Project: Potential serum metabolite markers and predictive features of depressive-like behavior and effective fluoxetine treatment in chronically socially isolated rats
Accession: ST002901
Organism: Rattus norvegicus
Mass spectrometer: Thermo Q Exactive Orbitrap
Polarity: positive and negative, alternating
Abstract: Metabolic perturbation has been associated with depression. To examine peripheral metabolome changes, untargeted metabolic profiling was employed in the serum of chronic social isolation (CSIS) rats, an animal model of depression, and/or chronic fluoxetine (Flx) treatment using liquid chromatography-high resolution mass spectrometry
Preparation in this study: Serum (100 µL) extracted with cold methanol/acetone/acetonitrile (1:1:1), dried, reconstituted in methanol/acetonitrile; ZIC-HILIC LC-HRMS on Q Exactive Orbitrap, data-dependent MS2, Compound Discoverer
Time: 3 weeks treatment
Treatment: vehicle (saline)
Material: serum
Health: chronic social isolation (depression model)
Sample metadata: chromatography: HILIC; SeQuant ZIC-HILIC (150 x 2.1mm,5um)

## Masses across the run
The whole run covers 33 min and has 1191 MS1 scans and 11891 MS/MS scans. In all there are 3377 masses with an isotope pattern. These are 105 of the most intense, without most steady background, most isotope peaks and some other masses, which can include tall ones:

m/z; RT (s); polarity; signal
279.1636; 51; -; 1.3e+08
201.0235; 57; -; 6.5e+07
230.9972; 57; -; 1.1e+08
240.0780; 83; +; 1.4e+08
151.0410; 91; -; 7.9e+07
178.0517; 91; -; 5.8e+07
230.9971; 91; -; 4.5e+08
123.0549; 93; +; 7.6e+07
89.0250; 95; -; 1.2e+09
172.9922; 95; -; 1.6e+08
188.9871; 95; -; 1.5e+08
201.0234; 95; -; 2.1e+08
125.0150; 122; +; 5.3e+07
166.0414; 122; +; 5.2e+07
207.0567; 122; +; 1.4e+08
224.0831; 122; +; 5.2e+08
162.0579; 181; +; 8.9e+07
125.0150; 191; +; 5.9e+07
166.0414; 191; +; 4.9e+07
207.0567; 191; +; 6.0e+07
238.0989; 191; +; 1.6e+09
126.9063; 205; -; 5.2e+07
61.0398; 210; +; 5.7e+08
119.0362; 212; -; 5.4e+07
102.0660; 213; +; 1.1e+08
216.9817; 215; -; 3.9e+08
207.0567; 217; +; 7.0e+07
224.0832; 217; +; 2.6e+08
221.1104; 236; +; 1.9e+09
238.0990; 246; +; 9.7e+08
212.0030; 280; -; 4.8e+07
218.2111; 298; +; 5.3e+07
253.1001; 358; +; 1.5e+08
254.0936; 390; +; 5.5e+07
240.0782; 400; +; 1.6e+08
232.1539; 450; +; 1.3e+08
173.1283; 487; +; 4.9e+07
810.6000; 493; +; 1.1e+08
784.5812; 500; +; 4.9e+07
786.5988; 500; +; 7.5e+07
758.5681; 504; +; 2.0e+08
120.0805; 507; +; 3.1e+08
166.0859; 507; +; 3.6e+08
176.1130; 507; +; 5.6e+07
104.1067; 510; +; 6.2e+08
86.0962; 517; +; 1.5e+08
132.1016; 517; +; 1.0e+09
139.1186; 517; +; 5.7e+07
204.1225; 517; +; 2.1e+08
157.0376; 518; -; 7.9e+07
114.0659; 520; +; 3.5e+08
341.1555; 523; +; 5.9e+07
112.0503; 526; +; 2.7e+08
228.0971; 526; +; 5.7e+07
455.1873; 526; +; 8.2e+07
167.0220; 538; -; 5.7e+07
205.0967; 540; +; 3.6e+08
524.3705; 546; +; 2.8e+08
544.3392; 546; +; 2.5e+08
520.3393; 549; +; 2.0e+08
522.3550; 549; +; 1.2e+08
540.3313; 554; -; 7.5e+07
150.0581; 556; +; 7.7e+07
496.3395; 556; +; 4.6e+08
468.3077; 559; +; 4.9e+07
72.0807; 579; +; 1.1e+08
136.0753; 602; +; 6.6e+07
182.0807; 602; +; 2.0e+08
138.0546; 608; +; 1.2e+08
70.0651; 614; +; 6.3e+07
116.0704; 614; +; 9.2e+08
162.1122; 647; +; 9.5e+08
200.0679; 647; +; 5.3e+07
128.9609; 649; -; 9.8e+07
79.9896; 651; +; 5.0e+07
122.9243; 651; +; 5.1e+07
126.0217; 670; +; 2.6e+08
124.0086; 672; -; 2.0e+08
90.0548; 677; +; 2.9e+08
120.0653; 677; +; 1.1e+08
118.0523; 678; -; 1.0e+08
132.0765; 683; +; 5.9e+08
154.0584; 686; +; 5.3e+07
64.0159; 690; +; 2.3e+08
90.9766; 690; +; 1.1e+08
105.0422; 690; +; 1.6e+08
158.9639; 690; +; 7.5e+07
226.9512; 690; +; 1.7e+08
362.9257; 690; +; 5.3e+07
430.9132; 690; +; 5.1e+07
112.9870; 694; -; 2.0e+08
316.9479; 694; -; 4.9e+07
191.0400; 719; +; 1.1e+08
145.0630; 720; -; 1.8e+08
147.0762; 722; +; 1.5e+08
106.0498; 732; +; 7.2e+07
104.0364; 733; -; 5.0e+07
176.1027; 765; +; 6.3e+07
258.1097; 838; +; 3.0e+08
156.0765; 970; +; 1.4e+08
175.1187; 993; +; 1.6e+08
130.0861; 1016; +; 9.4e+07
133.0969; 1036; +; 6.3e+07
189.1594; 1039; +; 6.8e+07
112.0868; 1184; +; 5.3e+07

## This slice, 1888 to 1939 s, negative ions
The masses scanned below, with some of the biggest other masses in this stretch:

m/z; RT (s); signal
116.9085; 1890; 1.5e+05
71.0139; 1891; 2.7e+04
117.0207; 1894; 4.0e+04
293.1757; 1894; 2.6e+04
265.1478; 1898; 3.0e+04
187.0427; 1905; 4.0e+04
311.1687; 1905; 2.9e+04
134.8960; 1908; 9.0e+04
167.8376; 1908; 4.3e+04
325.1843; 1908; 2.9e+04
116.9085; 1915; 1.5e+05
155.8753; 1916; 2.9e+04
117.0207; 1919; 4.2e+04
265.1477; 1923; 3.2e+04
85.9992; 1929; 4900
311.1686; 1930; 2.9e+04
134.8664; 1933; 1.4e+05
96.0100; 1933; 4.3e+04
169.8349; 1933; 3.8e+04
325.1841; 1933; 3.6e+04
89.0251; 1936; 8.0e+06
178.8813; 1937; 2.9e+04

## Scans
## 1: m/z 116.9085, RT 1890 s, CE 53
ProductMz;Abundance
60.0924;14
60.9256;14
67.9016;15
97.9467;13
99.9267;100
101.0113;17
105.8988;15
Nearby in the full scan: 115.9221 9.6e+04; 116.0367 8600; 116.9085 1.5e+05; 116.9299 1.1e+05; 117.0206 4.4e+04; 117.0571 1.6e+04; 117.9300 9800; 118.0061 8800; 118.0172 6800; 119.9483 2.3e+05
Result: Reads as inorganic or metal-containing ion. Confidence 0.65. The spectrum may be mixed.

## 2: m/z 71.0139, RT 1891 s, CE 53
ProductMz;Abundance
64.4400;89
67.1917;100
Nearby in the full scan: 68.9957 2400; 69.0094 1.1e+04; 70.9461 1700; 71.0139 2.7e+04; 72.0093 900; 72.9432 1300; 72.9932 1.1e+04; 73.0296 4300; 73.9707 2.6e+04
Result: Best ion formula, uncertain: C3H3O2-. This ion alone may not settle the call. Some main peaks are unassigned, so the spectrum may be mixed.

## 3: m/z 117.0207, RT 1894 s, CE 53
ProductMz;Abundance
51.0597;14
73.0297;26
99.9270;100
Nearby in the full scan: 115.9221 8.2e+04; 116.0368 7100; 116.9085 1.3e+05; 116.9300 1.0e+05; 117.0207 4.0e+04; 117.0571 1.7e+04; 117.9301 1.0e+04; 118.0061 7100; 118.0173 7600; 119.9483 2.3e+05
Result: Reads as inorganic or metal-containing ion. A better scan would help confirm this. Confidence 0.78. The spectrum may be mixed.

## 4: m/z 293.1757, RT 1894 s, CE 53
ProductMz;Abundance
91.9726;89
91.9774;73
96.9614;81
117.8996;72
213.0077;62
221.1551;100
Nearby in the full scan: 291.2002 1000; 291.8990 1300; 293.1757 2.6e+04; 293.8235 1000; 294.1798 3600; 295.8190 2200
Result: Best ion formula, uncertain: C17H25O4-. A better scan would help confirm this. Some main peaks are unassigned, so the spectrum may be mixed.

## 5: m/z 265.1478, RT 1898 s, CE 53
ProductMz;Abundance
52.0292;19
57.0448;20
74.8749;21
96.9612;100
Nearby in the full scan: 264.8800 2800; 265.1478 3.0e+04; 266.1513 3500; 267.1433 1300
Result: C12H25O4S-; most likely C12H26O4S as [M-H]-. No structure assigned. Confidence 0.70. Likely class: Organic sulfuric acids and derivatives. A better scan would help confirm this.
Peak formulas, by exact mass: 96.9612 HO4S-
Ranked candidates for C12H26O4S [M-H]-: Dodecyl sulfate, CCCCCCCCCCCCOS(=O)(=O)O: 0.28; not listed: 0.72

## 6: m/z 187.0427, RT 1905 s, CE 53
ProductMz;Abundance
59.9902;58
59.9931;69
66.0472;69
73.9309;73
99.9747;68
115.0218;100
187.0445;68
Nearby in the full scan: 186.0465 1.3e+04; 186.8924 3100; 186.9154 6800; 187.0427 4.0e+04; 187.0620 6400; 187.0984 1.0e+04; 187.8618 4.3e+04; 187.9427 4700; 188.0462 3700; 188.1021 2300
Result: Best ion formula, uncertain: C8H11O3S-. A better scan would help confirm this. Some main peaks are unassigned, so the spectrum may be mixed.

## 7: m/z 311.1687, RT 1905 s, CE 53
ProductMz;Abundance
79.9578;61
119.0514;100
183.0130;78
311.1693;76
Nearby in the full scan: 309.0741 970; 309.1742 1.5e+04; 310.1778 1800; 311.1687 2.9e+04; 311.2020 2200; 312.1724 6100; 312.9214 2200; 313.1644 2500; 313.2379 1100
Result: C17H27O3S-; most likely C17H28O3S as [M-H]-. No structure assigned. Confidence 0.98. Likely class: Benzene and substituted derivatives.
Peak formulas, by exact mass: 119.0514 C8H7O-; 183.0130 C8H7O3S-; 311.1693 precursor
Ranked candidates for C17H28O3S [M-H]-: 4-undecan-3-ylbenzenesulfonic acid, CCCCCCCCC(CC)c1ccc(S(=O)(=O)O)cc1: 0.10; C11-LAS, CCCCCCC(CCCC)c1ccc(S(=O)(=O)O)cc1: 0.07; 4-undecan-6-ylbenzenesulfonic acid, CCCCCC(CCCCC)c1ccc(S(=O)(=O)O)cc1: 0.05; 4-undecan-2-ylbenzenesulfonic acid, CCCCCCCCCC(C)c1ccc(S(=O)(=O)O)cc1: 0.04; not listed: 0.74

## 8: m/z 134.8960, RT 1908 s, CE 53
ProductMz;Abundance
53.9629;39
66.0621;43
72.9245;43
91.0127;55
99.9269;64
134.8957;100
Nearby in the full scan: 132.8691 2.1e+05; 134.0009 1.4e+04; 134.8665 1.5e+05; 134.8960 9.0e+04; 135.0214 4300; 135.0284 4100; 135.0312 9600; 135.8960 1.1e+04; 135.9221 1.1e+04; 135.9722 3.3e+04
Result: Reads as inorganic or metal-containing ion. A better scan would help confirm this. Confidence 0.78. The spectrum may be mixed.

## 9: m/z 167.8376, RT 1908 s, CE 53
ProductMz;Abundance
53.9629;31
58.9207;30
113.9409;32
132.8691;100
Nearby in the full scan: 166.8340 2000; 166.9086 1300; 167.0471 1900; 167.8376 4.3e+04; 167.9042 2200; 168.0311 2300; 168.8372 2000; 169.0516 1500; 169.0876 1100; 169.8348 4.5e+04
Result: Reads as inorganic or metal-containing ion. Confidence 0.65.

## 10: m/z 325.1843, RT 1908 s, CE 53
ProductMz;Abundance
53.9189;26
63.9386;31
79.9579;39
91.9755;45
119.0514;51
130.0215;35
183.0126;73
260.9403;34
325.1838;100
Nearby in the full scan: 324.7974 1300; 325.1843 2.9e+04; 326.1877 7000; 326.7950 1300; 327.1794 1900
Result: Best ion formula, uncertain: C18H29O3S-.

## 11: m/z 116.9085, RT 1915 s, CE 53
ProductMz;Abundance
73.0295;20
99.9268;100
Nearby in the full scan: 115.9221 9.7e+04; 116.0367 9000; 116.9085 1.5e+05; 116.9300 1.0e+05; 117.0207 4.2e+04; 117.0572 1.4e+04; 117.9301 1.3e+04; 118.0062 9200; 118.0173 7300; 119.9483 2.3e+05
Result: Reads as inorganic or metal-containing ion. A better scan would help confirm this. Confidence 0.78. The spectrum may be mixed.

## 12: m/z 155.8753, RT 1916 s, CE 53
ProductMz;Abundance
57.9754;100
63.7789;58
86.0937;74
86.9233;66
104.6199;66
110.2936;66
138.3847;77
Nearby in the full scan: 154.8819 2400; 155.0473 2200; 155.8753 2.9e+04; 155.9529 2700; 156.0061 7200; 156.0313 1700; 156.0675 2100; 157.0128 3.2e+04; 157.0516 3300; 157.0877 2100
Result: Reads as inorganic or metal-containing ion. A better scan would help confirm this. Confidence 0.78.

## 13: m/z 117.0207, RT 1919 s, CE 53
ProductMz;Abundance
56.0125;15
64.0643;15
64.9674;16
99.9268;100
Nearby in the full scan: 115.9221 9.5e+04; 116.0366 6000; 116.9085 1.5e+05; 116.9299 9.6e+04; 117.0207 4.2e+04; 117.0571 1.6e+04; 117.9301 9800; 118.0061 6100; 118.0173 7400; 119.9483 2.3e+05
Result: Reads as inorganic or metal-containing ion. Confidence 0.65. The spectrum may be mixed.

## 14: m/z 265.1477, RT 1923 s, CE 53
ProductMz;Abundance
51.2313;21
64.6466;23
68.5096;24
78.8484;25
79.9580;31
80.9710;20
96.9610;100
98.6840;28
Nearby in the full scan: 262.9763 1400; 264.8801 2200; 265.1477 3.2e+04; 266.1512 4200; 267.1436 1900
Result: C12H25O4S-; most likely C12H26O4S as [M-H]-. No structure assigned. Some main peaks are unassigned, so the spectrum may be mixed.

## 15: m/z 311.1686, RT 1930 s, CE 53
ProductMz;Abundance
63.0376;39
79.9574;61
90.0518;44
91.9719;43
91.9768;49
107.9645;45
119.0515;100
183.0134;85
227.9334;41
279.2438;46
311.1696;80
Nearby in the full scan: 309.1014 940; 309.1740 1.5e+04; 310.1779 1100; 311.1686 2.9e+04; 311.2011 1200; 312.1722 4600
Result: Best ion formula, uncertain: C17H27O3S-. Confidence 0.72. Likely class: Benzene and substituted derivatives.
Peak formulas, by exact mass: 119.0515 C8H7O-; 183.0134 C8H7O3S-; 311.1696 precursor
Ranked candidates for C17H28O3S [M-H]-: 4-undecan-3-ylbenzenesulfonic acid, CCCCCCCCC(CC)c1ccc(S(=O)(=O)O)cc1: 0.08; C11-LAS, CCCCCCC(CCCC)c1ccc(S(=O)(=O)O)cc1: 0.04; 4-undecan-4-ylbenzenesulfonic acid, CCCCCCCC(CCC)c1ccc(S(=O)(=O)O)cc1 (in silico): 0.03; not listed: 0.85

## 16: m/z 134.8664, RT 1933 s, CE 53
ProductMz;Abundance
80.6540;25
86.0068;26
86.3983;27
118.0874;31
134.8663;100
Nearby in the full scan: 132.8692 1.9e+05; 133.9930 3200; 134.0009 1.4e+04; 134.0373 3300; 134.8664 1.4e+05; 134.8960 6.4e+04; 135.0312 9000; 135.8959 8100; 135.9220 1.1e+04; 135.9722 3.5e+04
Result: Reads as inorganic or metal-containing ion. A better scan would help confirm this. Confidence 0.64.

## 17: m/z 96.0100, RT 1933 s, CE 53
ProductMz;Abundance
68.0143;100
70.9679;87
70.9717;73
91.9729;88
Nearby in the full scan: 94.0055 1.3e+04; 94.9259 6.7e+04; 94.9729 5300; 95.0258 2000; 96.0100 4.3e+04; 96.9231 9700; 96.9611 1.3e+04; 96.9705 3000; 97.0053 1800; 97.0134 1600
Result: Reads as inorganic or metal-containing ion. Confidence 0.65.

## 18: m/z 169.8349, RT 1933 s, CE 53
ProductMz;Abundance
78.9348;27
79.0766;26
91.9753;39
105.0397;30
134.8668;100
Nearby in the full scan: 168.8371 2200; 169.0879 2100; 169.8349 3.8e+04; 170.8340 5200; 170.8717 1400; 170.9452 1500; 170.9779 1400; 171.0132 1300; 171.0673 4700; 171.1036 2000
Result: Reads as inorganic or metal-containing ion. Confidence 0.65.

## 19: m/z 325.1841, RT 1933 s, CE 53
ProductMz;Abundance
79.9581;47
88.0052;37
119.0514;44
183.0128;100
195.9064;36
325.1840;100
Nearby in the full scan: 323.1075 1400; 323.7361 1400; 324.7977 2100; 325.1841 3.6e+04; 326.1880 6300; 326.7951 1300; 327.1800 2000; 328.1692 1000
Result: Best ion formula, uncertain: C18H29O3S-. Confidence 0.52.
Peak formulas, by exact mass: 119.0514 C8H7O-; 183.0128 C8H7O3S-; 325.1840 precursor

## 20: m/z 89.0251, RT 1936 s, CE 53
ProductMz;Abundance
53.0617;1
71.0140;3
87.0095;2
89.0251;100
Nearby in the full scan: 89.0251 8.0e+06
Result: C3H5O3-; most likely C3H6O3 as [M-H]-. No structure assigned. Confidence 0.72.
Peak formulas, by exact mass: 71.0140 C3H3O2-; 89.0251 precursor
Ranked candidates for C3H6O3 [M-H]-: Dihydroxyacetone, O=C(CO)CO: 0.07; Lactic acid, CC(O)C(=O)O: 0.04; not listed: 0.89

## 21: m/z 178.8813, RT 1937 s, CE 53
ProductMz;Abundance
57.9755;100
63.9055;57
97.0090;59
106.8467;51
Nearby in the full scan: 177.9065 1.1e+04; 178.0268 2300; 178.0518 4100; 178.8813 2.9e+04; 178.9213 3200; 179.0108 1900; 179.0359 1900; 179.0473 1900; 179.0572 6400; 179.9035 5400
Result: Reads as inorganic or metal-containing ion. Confidence 0.65.

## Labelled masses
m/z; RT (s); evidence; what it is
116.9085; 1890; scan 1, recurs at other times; probably an inorganic or metal-containing ion (perhaps background, or a peak's tail)
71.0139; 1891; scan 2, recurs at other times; tentatively C3H3O2- (the spectrum may be mixed) (perhaps background, or a peak's tail)
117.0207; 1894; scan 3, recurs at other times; probably an inorganic or metal-containing ion (perhaps background, or a peak's tail)
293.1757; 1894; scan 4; tentatively C17H25O4- (the spectrum may be mixed)
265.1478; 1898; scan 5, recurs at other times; probably C12H26O4S [M-H]- (perhaps background, or a peak's tail)
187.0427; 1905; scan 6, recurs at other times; tentatively C8H11O3S- (the spectrum may be mixed) (perhaps background, or a peak's tail)
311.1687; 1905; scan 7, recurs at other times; probably C17H28O3S [M-H]- (perhaps background, or a peak's tail)
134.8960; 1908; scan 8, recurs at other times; probably an inorganic or metal-containing ion (perhaps background, or a peak's tail)
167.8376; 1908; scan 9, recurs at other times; probably an inorganic or metal-containing ion (perhaps background, or a peak's tail)
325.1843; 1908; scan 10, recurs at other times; tentatively C18H29O3S- (perhaps background, or a peak's tail)
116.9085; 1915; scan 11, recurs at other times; probably an inorganic or metal-containing ion (perhaps background, or a peak's tail)
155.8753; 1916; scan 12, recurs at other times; probably an inorganic or metal-containing ion (perhaps background, or a peak's tail)
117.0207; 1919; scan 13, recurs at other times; probably an inorganic or metal-containing ion (perhaps background, or a peak's tail)
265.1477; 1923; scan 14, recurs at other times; probably C12H26O4S [M-H]- (the spectrum may be mixed) (perhaps background, or a peak's tail)
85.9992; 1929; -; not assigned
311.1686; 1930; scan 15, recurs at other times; tentatively C17H27O3S- (perhaps background, or a peak's tail)
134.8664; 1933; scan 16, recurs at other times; probably an inorganic or metal-containing ion (perhaps background, or a peak's tail)
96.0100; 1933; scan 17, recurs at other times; probably an inorganic or metal-containing ion (perhaps background, or a peak's tail)
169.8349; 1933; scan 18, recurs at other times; probably an inorganic or metal-containing ion (perhaps background, or a peak's tail)
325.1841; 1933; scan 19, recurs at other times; tentatively C18H29O3S- (perhaps background, or a peak's tail)
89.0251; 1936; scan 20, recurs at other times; probably C3H6O3 [M-H]- (perhaps background, or a peak's tail)
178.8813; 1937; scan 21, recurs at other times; probably an inorganic or metal-containing ion (perhaps background, or a peak's tail)